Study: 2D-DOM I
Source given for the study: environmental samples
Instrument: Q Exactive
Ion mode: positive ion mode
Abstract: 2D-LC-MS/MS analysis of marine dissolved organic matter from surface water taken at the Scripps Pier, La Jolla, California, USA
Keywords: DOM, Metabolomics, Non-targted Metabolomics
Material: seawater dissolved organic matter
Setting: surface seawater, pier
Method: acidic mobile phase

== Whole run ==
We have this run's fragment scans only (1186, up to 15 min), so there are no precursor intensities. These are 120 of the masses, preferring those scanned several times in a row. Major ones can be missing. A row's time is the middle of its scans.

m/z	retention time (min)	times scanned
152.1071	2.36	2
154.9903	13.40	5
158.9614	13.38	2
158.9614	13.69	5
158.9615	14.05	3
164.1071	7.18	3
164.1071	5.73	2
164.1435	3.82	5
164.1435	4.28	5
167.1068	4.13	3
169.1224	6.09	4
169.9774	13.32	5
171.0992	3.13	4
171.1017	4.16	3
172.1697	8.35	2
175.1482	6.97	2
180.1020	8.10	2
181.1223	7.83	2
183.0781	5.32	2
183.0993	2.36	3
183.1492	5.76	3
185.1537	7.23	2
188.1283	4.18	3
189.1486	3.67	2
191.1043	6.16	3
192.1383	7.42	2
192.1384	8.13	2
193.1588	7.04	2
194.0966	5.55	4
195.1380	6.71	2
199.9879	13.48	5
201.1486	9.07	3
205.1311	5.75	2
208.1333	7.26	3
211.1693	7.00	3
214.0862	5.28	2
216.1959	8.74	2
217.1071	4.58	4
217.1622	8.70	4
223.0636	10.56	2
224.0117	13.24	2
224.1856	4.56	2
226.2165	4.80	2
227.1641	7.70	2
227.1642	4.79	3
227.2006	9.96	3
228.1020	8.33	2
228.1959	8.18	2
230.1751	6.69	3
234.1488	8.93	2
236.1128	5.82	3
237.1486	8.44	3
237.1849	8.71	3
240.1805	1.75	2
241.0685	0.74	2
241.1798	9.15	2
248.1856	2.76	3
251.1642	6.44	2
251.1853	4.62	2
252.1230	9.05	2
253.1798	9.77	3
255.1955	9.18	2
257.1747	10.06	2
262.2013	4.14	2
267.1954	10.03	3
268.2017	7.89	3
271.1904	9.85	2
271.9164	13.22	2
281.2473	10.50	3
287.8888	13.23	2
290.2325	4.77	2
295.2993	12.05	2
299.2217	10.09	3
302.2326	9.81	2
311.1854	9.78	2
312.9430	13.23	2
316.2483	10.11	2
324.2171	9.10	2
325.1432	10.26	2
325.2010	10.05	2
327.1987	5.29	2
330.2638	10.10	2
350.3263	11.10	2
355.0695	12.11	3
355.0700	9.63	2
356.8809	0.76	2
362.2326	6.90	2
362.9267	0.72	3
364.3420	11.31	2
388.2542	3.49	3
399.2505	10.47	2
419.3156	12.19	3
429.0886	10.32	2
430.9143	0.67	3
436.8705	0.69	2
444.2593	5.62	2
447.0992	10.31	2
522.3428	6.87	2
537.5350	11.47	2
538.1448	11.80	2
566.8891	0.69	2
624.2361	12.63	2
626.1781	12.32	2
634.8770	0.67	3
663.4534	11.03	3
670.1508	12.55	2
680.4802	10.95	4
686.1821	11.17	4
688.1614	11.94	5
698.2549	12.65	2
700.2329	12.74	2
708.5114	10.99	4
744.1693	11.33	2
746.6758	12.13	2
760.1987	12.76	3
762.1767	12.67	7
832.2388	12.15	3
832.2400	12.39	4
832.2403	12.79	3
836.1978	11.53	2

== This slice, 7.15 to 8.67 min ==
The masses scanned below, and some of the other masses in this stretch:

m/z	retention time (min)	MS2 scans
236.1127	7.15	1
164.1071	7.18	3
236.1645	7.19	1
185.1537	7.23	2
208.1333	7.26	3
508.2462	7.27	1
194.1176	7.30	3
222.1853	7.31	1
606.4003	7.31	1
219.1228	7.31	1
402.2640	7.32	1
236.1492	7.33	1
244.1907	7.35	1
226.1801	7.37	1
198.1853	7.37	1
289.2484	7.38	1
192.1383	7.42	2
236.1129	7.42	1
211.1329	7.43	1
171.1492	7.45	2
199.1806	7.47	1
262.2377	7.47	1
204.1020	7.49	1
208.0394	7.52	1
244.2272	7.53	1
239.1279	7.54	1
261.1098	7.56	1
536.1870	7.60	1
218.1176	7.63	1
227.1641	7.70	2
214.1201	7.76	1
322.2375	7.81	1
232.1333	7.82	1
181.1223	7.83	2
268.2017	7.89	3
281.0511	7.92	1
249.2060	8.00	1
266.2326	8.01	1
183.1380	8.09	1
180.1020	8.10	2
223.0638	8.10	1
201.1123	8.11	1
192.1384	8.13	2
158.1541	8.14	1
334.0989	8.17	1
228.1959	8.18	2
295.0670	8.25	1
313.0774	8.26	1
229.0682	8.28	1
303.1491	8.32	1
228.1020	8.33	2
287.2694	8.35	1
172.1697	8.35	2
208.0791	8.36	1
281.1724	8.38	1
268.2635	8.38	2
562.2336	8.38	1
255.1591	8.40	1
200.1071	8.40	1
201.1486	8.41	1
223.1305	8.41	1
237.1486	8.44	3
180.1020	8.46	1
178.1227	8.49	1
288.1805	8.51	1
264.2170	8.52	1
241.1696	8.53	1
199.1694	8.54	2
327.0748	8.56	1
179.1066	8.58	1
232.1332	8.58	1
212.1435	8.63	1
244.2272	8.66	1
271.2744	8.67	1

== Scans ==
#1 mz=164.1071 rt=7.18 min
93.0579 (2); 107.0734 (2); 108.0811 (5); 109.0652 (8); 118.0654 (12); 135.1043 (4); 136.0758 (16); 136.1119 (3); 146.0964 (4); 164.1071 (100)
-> C10H14NO+; most likely C10H13NO as [M+H]+. No structure assigned.
Ranked candidates for C10H13NO [M+H]+:
  N-ethyl-N-(3-methylphenyl)formamide, CCN(C=O)c1cccc(C)c1 (0.19)
  something else (0.81)
Peaks:
  93.0579: C6H7N+•
  107.0734: C7H9N+•
  108.0811: C7H10N+ (C3H4O lost)
  109.0652: C7H9O+ (C3H5N lost)
  118.0654: C8H8N+ (C2H6O lost)
  135.1043: C9H13N+•
  136.0758: C8H10NO+ (C2H4 lost)
  136.1119: C9H14N+ (CO lost)
  146.0964: C10H12N+ (H2O lost)
  164.1071: C10H14NO+ (precursor)

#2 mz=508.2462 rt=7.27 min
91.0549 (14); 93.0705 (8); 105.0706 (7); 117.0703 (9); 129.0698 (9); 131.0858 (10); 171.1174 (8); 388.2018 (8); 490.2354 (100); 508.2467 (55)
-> Neutral losses: H2O to 490.2354. Ranked ion formulas (unconfirmed): C26H39NO7P+, score 0.80; C31H35NNaO4+, score 0.12. The first would be C26H38NO7P as [M+H]+. Under C26H39NO7P+: fragment formulas: 490.2354 C26H37NO6P+, 171.1174 C13H15+, 131.0858 C10H11+, 129.0698 C10H9+, 117.0703 C9H9+, 105.0706 C8H9+, 93.0705 C7H9+, 91.0549 C7H7+.

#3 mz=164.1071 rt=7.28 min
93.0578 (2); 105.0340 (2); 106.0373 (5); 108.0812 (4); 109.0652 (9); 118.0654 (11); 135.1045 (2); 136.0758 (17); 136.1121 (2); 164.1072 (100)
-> C10H14NO+; most likely C10H13NO as [M+H]+. No structure assigned.
Peaks:
  93.0578: C6H7N+•
  105.0340: C7H5O+ (C3H9N lost)
  108.0812: C7H10N+ (C3H4O lost)
  109.0652: C7H9O+ (C3H5N lost)
  118.0654: C8H8N+ (C2H6O lost)
  135.1045: C9H13N+•
  136.0758: C8H10NO+ (C2H4 lost)
  136.1121: C9H14N+ (CO lost)
  164.1072: C10H14NO+ (precursor)

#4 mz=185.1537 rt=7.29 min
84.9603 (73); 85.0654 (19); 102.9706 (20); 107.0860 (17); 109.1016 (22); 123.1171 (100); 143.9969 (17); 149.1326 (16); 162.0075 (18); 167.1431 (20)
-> C11H21O2+; most likely C11H20O2 as [M+H]+. No structure assigned.
Ranked candidates for C11H20O2 [M+H]+:
  delta-Undecalactone, CCCCCCC1CCCC(=O)O1 (0.06)
  1-(2-hydroxy-2,6,6-trimethylcyclohexyl)ethanone, CC(=O)C1C(C)(C)CCCC1(C)O (0.05)
  something else (0.89)
Peaks:
  85.0654: C5H9O+ (C6H12O lost)
  107.0860: C8H11+
  109.1016: C8H13+ (C3H8O2 lost)
  123.1171: C9H15+ (C2H6O2 lost)
  149.1326: C11H17+ (2 H2O lost)
  167.1431: C11H19O+ (H2O lost)

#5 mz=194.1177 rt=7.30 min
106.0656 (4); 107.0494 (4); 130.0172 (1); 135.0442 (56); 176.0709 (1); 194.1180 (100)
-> Ion formula C11H16NO2+; adduct and structure open.
Peaks:
  106.0656: C7H8N+ (C4H8O2 lost)
  107.0494: C7H7O+ (C4H9NO lost)
  135.0442: C8H7O2+ (C3H9N lost)
  194.1180: C11H16NO2+ (precursor)

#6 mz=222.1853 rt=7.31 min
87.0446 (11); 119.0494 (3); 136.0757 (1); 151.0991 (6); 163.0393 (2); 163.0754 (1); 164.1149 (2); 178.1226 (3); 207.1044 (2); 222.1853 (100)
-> C14H24NO+; most likely C14H23NO as [M+H]+. No structure assigned.

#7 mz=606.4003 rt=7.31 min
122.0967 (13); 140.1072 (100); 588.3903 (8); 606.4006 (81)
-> C34H56NO8+ fits the precursor's mass; [M+H]+ of C34H55NO8. Structure not assigned.
Peaks:
  122.0967: C8H12N+
  140.1072: C8H14NO+
  588.3903: C34H54NO7+ (H2O lost)
  606.4006: C34H56NO8+ (precursor)

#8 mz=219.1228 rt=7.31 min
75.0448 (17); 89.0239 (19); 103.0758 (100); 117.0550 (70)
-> C10H19O5+; most likely C10H18O5 as [M+H]+. No structure assigned.
Ranked candidates for C10H18O5 [M+H]+:
  diethyl 2-ethoxy-2-methylpropanedioate, CCOC(=O)C(C)(OCC)C(=O)OCC (0.08)
  ethyl 4,4-diethoxy-2-oxobutanoate, CCOC(=O)C(=O)CC(OCC)OCC (0.07)
  ethyl 4,4-diethoxy-3-oxobutanoate, CCOC(=O)CC(=O)C(OCC)OCC (0.04)
  something else (0.81)
Peaks:
  75.0448: C3H7O2+ (C7H12O3 lost)
  89.0239: C3H5O3+ (C7H14O2 lost)
  103.0758: C5H11O2+ (C5H8O3 lost)
  117.0550: C5H9O3+ (C5H10O2 lost)

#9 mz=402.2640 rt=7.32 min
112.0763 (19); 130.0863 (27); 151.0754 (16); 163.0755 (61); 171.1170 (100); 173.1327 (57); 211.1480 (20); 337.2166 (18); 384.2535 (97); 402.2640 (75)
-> Ion formula C24H36NO4+; adduct and structure open.
Ranked candidates for C24H35NO4 [M+H]+:
  Aspochalasin D, CC1=CC2C=C(C)C(C)C3C(CC(C)C)N=C(O)C23C(=O)C=CC(O)C(O)CC1 (0.22)
  CCC=CC(=O)NC1CC(C)C(CC=C(C)C=CC2CC(C)=CC(=O)O2)OC1C (0.04)
  something else (0.74)
Peaks:
  112.0763: C6H10NO+
  130.0863: C6H12NO2+
  151.0754: C9H11O2+
  163.0755: C10H11O2+
  171.1170: C13H15+
  173.1327: C13H17+
  211.1480: C16H19+ (C8H17NO4 lost)
  337.2166: C23H29O2+
  384.2535: C24H34NO3+ (H2O lost)
  402.2640: C24H36NO4+ (precursor)

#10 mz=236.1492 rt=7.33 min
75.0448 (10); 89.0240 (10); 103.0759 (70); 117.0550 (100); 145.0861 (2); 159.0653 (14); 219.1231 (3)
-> Appears at about the same time as scan 8, and the two masses fit one molecule, C10H18O5, as [M+H]+ there and [M+NH4]+ here. The ion is then C10H22NO5+.
Peaks:
  75.0448: C3H7O2+ (C7H15NO3 lost)
  89.0240: C3H5O3+ (C7H17NO2 lost)
  103.0759: C5H11O2+ (C5H11NO3 lost)
  117.0550: C5H9O3+ (C5H13NO2 lost)
  159.0653: C7H11O4+

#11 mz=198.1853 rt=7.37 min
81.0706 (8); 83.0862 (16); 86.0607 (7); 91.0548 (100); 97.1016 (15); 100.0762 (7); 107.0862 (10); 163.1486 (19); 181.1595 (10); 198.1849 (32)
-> Ion formula C12H24NO+; adduct and structure open.
Peaks:
  81.0706: C6H9+ (C6H15NO lost)
  83.0862: C6H11+ (C6H13NO lost)
  86.0607: C4H8NO+ (C8H16 lost)
  91.0548: C7H7+
  97.1016: C7H13+ (C5H11NO lost)
  100.0762: C5H10NO+ (C7H14 lost)
  107.0862: C8H11+
  163.1486: C12H19+ (H2O + NH3 lost)
  181.1595: C12H21O+ (NH3 lost)
  198.1849: C12H24NO+ (precursor)

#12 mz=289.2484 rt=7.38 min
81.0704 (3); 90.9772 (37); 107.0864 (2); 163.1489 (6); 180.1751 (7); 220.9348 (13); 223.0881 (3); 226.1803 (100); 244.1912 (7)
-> Best ion formula, uncertain: C15H33N2O3+.
Peaks:
  163.1489: C12H19+
  180.1751: C12H22N+
  226.1803: C13H24NO2+
  244.1912: C13H26NO3+ (C2H7N lost)

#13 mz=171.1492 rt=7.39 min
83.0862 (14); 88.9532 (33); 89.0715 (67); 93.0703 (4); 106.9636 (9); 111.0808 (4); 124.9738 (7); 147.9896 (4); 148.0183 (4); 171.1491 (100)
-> C9H19N2O+; most likely C9H18N2O as [M+H]+. No structure assigned.
Peaks:
  83.0862: C6H11+ (C3H8N2O lost)
  89.0715: C3H9N2O+ (C6H10 lost)
  93.0703: C7H9+
  111.0808: C7H11O+ (C2H8N2 lost)
  171.1491: C9H19N2O+ (precursor)

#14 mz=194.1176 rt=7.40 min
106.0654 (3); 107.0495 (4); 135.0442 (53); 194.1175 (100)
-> Ion formula C11H16NO2+; adduct and structure open.
Peaks:
  106.0654: C7H8N+ (C4H8O2 lost)
  107.0495: C7H7O+ (C4H9NO lost)
  135.0442: C8H7O2+ (C3H9N lost)
  194.1175: C11H16NO2+ (precursor)

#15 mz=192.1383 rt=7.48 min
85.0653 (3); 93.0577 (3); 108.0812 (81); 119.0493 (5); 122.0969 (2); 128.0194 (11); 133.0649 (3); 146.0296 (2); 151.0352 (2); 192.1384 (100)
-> C12H18NO+; most likely C12H17NO as [M+H]+. No structure assigned.
Ranked candidates for C12H17NO [M+H]+:
  N-(4-methylphenyl)pentanamide, CCCCC(=O)Nc1ccc(C)cc1 (0.22)
  3-methyl-N-(4-methylphenyl)butanamide, Cc1ccc(NC(=O)CC(C)C)cc1 (0.15)
  something else (0.63)
Peaks:
  108.0812: C7H10N+ (C5H8O lost)
  119.0493: C8H7O+ (C4H11N lost)
  192.1384: C12H18NO+ (precursor)

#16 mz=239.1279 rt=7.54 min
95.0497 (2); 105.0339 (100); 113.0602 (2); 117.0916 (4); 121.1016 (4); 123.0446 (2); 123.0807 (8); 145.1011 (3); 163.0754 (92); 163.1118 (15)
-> C13H19O4+; most likely C13H18O4 as [M+H]+. No structure assigned.
Peaks:
  105.0339: C7H5O+ (C6H14O3 lost)
  117.0916: C6H13O2+ (C7H6O2 lost)
  123.0807: C8H11O+ (C5H8O3 lost)
  163.0754: C10H11O2+ (C3H8O2 lost)
  163.1118: C11H15O+ (C2H4O3 lost)

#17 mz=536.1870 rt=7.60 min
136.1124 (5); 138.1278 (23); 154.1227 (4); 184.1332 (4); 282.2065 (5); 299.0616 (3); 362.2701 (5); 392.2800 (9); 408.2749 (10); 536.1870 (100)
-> Fragments with one fitting formula: 138.1278 C9H16N+, 136.1124 C9H14N+.

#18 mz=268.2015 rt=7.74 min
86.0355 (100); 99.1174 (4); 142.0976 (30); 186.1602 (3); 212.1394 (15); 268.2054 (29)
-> Best ion formula, uncertain: C14H26N3O2+.
Peaks:
  142.0976: C6H12N3O+ (C8H14O lost)
  212.1394: C10H18N3O2+ (C4H8 lost)
  268.2054: C14H26N3O2+ (precursor)

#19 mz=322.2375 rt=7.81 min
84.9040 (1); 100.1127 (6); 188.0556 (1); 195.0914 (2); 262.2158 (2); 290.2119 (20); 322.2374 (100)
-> Ion formula C19H32NO3+; adduct and structure open.
Peaks:
  100.1127: C6H14N+
  290.2119: C18H28NO2+ (CH4O lost)
  322.2374: C19H32NO3+ (precursor)

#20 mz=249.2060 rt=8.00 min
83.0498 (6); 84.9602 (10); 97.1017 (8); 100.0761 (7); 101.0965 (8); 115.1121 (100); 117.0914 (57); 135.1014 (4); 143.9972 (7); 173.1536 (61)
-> Ion formula C13H29O4+; adduct and structure open.
Peaks:
  83.0498: C5H7O+
  97.1017: C7H13+
  101.0965: C6H13O+ (C7H16O3 lost)
  115.1121: C7H15O+ (C6H14O3 lost)
  117.0914: C6H13O2+ (C7H16O2 lost)
  173.1536: C10H21O2+ (C3H8O2 lost)

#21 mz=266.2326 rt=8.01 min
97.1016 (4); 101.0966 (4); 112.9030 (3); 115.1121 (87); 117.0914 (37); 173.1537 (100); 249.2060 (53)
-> Likely Tri(propylene glycol) butyl ether, CCCCOCC(C)OCC(C)OCC(C)O (C13H28O4, [M+NH4]+).
Ranked candidates for C13H28O4 [M+NH4]+:
  Tri(propylene glycol) butyl ether, CCCCOCC(C)OCC(C)OCC(C)O (0.71)
  3-[3-(3-butoxypropoxy)propoxy]propan-1-ol, CCCCOCCCOCCCOCCCO (0.08)
  something else (0.21)
Peaks:
  115.1121: C7H15O+ (*C(C)COCCCC)
  117.0914: C6H13O2+ (*CC(C)OCC(C)O)
  173.1537: C10H21O2+ (*C(C)COC(C)COCCCC)
  249.2060: C13H29O4+ (NH3 lost)

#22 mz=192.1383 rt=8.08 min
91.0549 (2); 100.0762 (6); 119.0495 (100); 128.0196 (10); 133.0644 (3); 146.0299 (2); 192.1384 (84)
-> Ion formula C12H18NO+; adduct and structure open.
Peaks:
  100.0762: C5H10NO+ (C7H8 lost)
  119.0495: C8H7O+ (C4H11N lost)
  192.1384: C12H18NO+ (precursor)

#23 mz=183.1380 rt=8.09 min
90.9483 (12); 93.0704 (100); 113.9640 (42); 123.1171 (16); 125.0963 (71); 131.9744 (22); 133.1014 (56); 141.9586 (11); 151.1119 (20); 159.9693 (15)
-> Ion formula C11H19O2+; adduct and structure open.
Peaks:
  93.0704: C7H9+ (C4H10O2 lost)
  123.1171: C9H15+ (C2H4O2 lost)
  125.0963: C8H13O+ (C3H6O lost)
  133.1014: C10H13+
  151.1119: C10H15O+ (CH4O lost)

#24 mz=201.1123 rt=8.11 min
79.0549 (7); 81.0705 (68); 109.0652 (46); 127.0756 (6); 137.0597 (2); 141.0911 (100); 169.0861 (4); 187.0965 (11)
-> Ion formula C10H17O4+; adduct and structure open.
Peaks:
  79.0549: C6H7+ (C4H10O4 lost)
  81.0705: C6H9+ (C4H8O4 lost)
  109.0652: C7H9O+ (C3H8O3 lost)
  127.0756: C7H11O2+ (C3H6O2 lost)
  141.0911: C8H13O2+ (C2H4O2 lost)
  169.0861: C9H13O3+ (CH4O lost)
  187.0965: C9H15O4+ (CH2 lost)

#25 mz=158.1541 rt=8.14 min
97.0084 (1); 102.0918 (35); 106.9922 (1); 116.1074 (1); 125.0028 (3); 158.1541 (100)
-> C9H20NO+; most likely C9H19NO as [M+H]+. No structure assigned.
Peaks:
  102.0918: C5H12NO+ (C4H8 lost)
  158.1541: C9H20NO+ (precursor)

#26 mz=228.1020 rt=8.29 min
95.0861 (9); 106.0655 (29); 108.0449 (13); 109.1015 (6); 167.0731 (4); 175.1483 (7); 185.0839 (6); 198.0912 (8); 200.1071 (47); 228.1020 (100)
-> Ion formula C14H14NO2+; adduct and structure open.
Peaks:
  106.0655: C7H8N+ (C7H6O2 lost)
  108.0449: C6H6NO+ (C8H8O lost)
  185.0839: C12H11NO+•
  198.0912: C13H12NO+ (CH2O lost)
  200.1071: C13H14NO+ (CO lost)
  228.1020: C14H14NO2+ (precursor)

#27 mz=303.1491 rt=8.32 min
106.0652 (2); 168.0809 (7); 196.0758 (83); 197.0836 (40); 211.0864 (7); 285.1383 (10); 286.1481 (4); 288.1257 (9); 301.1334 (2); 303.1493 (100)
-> C20H19N2O+; most likely C20H18N2O as [M+H]+. No structure assigned.
Peaks:
  168.0809: C12H10N+ (C8H9NO lost)
  196.0758: C13H10NO+ (C7H9N lost)
  197.0836: C13H11NO+•
  211.0864: C13H11N2O+ (C7H8 lost)
  285.1383: C20H17N2+ (H2O lost)
  288.1257: C19H16N2O+•
  303.1493: C20H19N2O+ (precursor)

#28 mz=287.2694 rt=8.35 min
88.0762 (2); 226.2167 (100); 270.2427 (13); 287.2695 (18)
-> C16H35N2O2+; most likely C16H34N2O2 as [M+H]+. No structure assigned.
Ranked candidates for C16H34N2O2 [M+H]+:
  N-[2-(2-hydroxyethylamino)ethyl]dodecanamide, CCCCCCCCCCCC(=O)NCCNCCO (0.23)
  something else (0.77)
Peaks:
  226.2167: C14H28NO+ (C2H7NO lost)
  270.2427: C16H32NO2+ (NH3 lost)
  287.2695: C16H35N2O2+ (precursor)

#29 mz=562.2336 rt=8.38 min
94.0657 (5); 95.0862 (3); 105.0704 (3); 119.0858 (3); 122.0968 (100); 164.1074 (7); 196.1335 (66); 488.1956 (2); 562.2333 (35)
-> Ranked ion formulas (unconfirmed): C21H40NO16+, score 0.78; C34H32N3O5+, score 0.11. Under C21H40NO16+: assigned product ions: 196.1335 C11H18NO2+, 164.1074 C10H14NO+, 122.0968 C8H12N+, 94.0657 C6H8N+.

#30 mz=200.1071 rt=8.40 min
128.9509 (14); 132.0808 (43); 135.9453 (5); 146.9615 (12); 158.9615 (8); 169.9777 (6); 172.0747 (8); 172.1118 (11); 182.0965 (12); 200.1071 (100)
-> Ion formula C13H14NO+; adduct and structure open. May be an in-source fragment.
Peaks:
  132.0808: C9H10N+ (C4H4O lost)
  172.1118: C12H14N+ (CO lost)
  182.0965: C13H12N+ (H2O lost)
  200.1071: C13H14NO+ (precursor)

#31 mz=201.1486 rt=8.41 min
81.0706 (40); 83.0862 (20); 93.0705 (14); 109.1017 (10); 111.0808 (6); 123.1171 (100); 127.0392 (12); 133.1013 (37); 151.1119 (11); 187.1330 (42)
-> C11H21O3+; most likely C11H20O3 as [M+H]+. No structure assigned.
Ranked candidates for C11H20O3 [M+H]+:
  Methyl 9-oxodecanoate, COC(=O)CCCCCCCC(C)=O (0.43)
  methyl (2S,4S,6R)-2,4,6-trimethyl-7-oxoheptanoate, COC(=O)C(C)CC(C)CC(C)C=O (0.05)
  something else (0.52)
Peaks:
  81.0706: C6H9+ (C5H12O3 lost)
  83.0862: C6H11+ (C5H10O3 lost)
  93.0705: C7H9+
  109.1017: C8H13+ (C3H8O3 lost)
  111.0808: C7H11O+ (C4H10O2 lost)
  123.1171: C9H15+ (C2H6O3 lost)
  133.1013: C10H13+
  151.1119: C10H15O+
  187.1330: C10H19O3+ (CH2 lost)

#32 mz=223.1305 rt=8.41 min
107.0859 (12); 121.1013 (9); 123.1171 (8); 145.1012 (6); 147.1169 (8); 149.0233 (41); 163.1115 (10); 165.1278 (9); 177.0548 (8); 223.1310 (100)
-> Elutes with scan 31, and together they fit one molecule, C11H20O3, as [M+H]+ there and [M+Na]+ here. The ion is then C11H20NaO3+.
Peaks:
  107.0859: C8H11+
  121.1013: C9H13+
  123.1171: C9H15+ (C2H5NaO3 lost)
  145.1012: C11H13+
  147.1169: C11H15+
  163.1115: C11H15O+
  165.1278: C11H17O+
  223.1310: C11H20NaO3+ (precursor)

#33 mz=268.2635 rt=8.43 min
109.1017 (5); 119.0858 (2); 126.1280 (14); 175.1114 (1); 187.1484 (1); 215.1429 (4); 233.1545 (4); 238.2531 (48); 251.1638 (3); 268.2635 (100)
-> Ion formula C17H34NO+; adduct and structure open.
Peaks:
  109.1017: C8H13+ (C9H21NO lost)
  119.0858: C9H11+
  126.1280: C8H16N+ (C9H18O lost)
  238.2531: C16H32N+ (CH2O lost)
  268.2635: C17H34NO+ (precursor)

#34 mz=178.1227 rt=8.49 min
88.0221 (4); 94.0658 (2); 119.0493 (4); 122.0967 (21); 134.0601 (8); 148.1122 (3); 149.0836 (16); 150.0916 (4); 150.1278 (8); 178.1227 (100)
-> 4-(Diethylamino)benzaldehyde, C11H15NO, [M+H]+, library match (level 2). SMILES CCN(CC)c1ccc(C=O)cc1.
Peaks:
  94.0658: C6H8N+ (C5H8O lost)
  122.0967: C8H12N+ (C3H4O lost)
  134.0601: C8H8NO+ (C3H8 lost)
  148.1122: C10H14N+ (CH2O lost)
  149.0836: C9H11NO+•
  150.0916: C9H12NO+ (C2H4 lost)
  150.1278: C10H16N+ (CO lost)
  178.1227: C11H16NO+ (precursor)

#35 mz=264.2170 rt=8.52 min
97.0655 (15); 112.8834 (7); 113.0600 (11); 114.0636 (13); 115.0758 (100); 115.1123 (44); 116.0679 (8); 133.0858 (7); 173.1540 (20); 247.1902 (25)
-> C13H30NO4+; most likely C13H26O4 as [M+NH4]+. No structure assigned.
Peaks:
  97.0655: C6H9O+
  113.0600: C6H9O2+
  115.0758: C6H11O2+
  115.1123: C7H15O+ (C6H15NO3 lost)
  133.0858: C6H13O3+ (C7H17NO lost)
  173.1540: C10H21O2+ (C3H9NO2 lost)
  247.1902: C13H27O4+ (NH3 lost)

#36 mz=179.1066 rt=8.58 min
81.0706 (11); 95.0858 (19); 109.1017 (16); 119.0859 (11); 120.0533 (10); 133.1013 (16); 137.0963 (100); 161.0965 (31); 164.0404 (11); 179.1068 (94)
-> Ion formula C11H15O2+; adduct and structure open. May be an in-source fragment.
Peaks:
  81.0706: C6H9+ (C5H6O2 lost)
  95.0858: C7H11+ (C4H4O2 lost)
  109.1017: C8H13+ (C3H2O2 lost)
  119.0859: C9H11+ (C2H4O2 lost)
  133.1013: C10H13+ (CH2O2 lost)
  137.0963: C9H13O+ (C2H2O lost)
  161.0965: C11H13O+ (H2O lost)
  179.1068: C11H15O2+ (precursor)

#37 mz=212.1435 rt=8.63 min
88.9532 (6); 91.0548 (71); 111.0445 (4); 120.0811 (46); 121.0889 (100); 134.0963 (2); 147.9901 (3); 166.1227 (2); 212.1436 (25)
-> C15H18N+; most likely C15H17N as [M+H]+. No structure assigned.
Ranked candidates:
  N-benzyl-N-ethylaniline, CCN(Cc1ccccc1)c1ccccc1 as [M+H]+ (0.08)
  benzyl-dimethyl-phenylazanium, C[N+](C)(Cc1ccccc1)c1ccccc1 as [M]+ (0.04)
  something else (0.88)
Peaks:
  91.0548: C7H7+ (C8H11N lost)
  120.0811: C8H10N+ (C7H8 lost)
  121.0889: C8H11N+•
  212.1436: C15H18N+ (precursor)

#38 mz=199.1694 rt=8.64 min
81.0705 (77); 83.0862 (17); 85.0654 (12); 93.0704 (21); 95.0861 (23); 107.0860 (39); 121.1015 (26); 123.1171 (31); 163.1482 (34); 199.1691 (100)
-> Ion formula C12H23O2+; adduct and structure open.
Peaks:
  81.0705: C6H9+ (C6H14O2 lost)
  83.0862: C6H11+ (C6H12O2 lost)
  85.0654: C5H9O+ (C7H14O lost)
  93.0704: C7H9+
  95.0861: C7H11+ (C5H12O2 lost)
  107.0860: C8H11+
  121.1015: C9H13+
  123.1171: C9H15+ (C3H8O2 lost)
  163.1482: C12H19+ (2 H2O lost)
  199.1691: C12H23O2+ (precursor)

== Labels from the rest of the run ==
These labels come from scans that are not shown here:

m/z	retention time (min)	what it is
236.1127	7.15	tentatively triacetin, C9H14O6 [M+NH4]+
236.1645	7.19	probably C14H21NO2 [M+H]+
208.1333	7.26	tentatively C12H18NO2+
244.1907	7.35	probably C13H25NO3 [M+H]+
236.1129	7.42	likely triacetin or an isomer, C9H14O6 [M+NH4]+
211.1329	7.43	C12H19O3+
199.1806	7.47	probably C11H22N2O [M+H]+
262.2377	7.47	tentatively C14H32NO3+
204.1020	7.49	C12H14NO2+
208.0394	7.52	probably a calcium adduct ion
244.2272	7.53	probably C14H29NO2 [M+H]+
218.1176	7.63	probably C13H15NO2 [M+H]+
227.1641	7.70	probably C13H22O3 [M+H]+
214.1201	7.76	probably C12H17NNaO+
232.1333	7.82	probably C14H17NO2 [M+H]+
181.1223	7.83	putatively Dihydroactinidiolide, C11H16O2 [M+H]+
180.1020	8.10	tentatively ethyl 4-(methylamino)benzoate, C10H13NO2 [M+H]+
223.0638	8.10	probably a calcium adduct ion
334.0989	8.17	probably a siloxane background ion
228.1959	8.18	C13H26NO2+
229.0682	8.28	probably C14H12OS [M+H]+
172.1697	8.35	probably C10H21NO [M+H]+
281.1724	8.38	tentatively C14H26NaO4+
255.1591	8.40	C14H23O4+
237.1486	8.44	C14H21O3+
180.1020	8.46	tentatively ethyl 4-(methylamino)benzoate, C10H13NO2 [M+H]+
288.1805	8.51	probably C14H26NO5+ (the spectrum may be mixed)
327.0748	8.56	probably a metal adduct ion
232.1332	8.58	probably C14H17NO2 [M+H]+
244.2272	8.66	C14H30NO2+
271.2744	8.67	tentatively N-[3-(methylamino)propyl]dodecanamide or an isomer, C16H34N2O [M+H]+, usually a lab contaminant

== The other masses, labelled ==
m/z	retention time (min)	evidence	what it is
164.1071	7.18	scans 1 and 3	probably C10H13NO [M+H]+
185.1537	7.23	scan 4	probably C11H20O2 [M+H]+
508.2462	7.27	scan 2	unknown
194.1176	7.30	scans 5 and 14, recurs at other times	C11H16NO2+ (perhaps background, or a peak's tail)
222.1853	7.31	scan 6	probably C14H23NO [M+H]+
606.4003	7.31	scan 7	probably C34H55NO8 [M+H]+
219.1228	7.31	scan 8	probably C10H18O5 [M+H]+
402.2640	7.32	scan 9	C24H36NO4+
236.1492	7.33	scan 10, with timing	probably [M+NH4]+ of the molecule that gives 219.1228 (C10H18O5)
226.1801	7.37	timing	probably [M+H-H2O]+ of the molecule that gives 244.1907 (C13H25NO3)
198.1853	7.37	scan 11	C12H24NO+
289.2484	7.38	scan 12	tentatively C15H33N2O3+
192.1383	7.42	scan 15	probably C12H17NO [M+H]+
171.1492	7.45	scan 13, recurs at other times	probably C9H18N2O [M+H]+ (perhaps background, or a peak's tail)
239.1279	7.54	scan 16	probably C13H18O4 [M+H]+
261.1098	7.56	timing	probably [M+Na]+ of the molecule that gives 239.1279 (C13H18O4)
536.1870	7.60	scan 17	unknown
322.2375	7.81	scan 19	C19H32NO3+
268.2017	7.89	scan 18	tentatively C14H26N3O2+
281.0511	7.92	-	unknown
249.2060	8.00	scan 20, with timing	probably [M+H]+ of the molecule that gives 266.2326 (likely Tri(propylene glycol) butyl ether), usually a lab contaminant
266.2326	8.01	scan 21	likely Tri(propylene glycol) butyl ether, C13H28O4 [M+NH4]+, usually a lab contaminant
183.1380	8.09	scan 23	C11H19O2+
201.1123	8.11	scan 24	C10H17O4+
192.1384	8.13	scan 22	C12H18NO+
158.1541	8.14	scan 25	probably C9H19NO [M+H]+
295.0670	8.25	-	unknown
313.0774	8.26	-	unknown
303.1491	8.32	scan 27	probably C20H18N2O [M+H]+
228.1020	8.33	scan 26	C14H14NO2+
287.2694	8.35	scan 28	probably C16H34N2O2 [M+H]+
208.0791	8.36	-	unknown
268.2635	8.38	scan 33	C17H34NO+
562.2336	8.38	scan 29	unknown
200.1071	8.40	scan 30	probably C13H14NO+
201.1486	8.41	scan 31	probably C11H20O3 [M+H]+
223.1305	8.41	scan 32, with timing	probably [M+Na]+ of the molecule that gives 201.1486 (C11H20O3)
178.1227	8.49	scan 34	putatively 4-(Diethylamino)benzaldehyde, C11H15NO [M+H]+
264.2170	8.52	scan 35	probably C13H26O4 [M+NH4]+
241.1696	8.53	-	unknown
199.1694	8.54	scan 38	C12H23O2+
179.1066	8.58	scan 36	C11H15O2+
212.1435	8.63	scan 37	probably C15H17N [M+H]+

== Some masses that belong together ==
- At 7.31 min, 2 masses probably come from one molecule, C10H18O5: 219.1228 [M+H]+ and 236.1492 [M+NH4]+.
- At 7.35 min, 2 masses probably come from one molecule, C13H25NO3: 244.1907 [M+H]+ and 226.1801 [M+H-H2O]+.
- At 7.54 min, 2 masses probably come from one molecule, C13H18O4: 239.1279 [M+H]+ and 261.1098 [M+Na]+.
- At 8.01 min, 2 masses probably come from one molecule, likely Tri(propylene glycol) butyl ether (C13H28O4), usually a lab contaminant: 266.2326 [M+NH4]+ and 249.2060 [M+H]+.
- At 8.41 min, 2 masses probably come from one molecule, C11H20O3: 201.1486 [M+H]+ and 223.1305 [M+Na]+.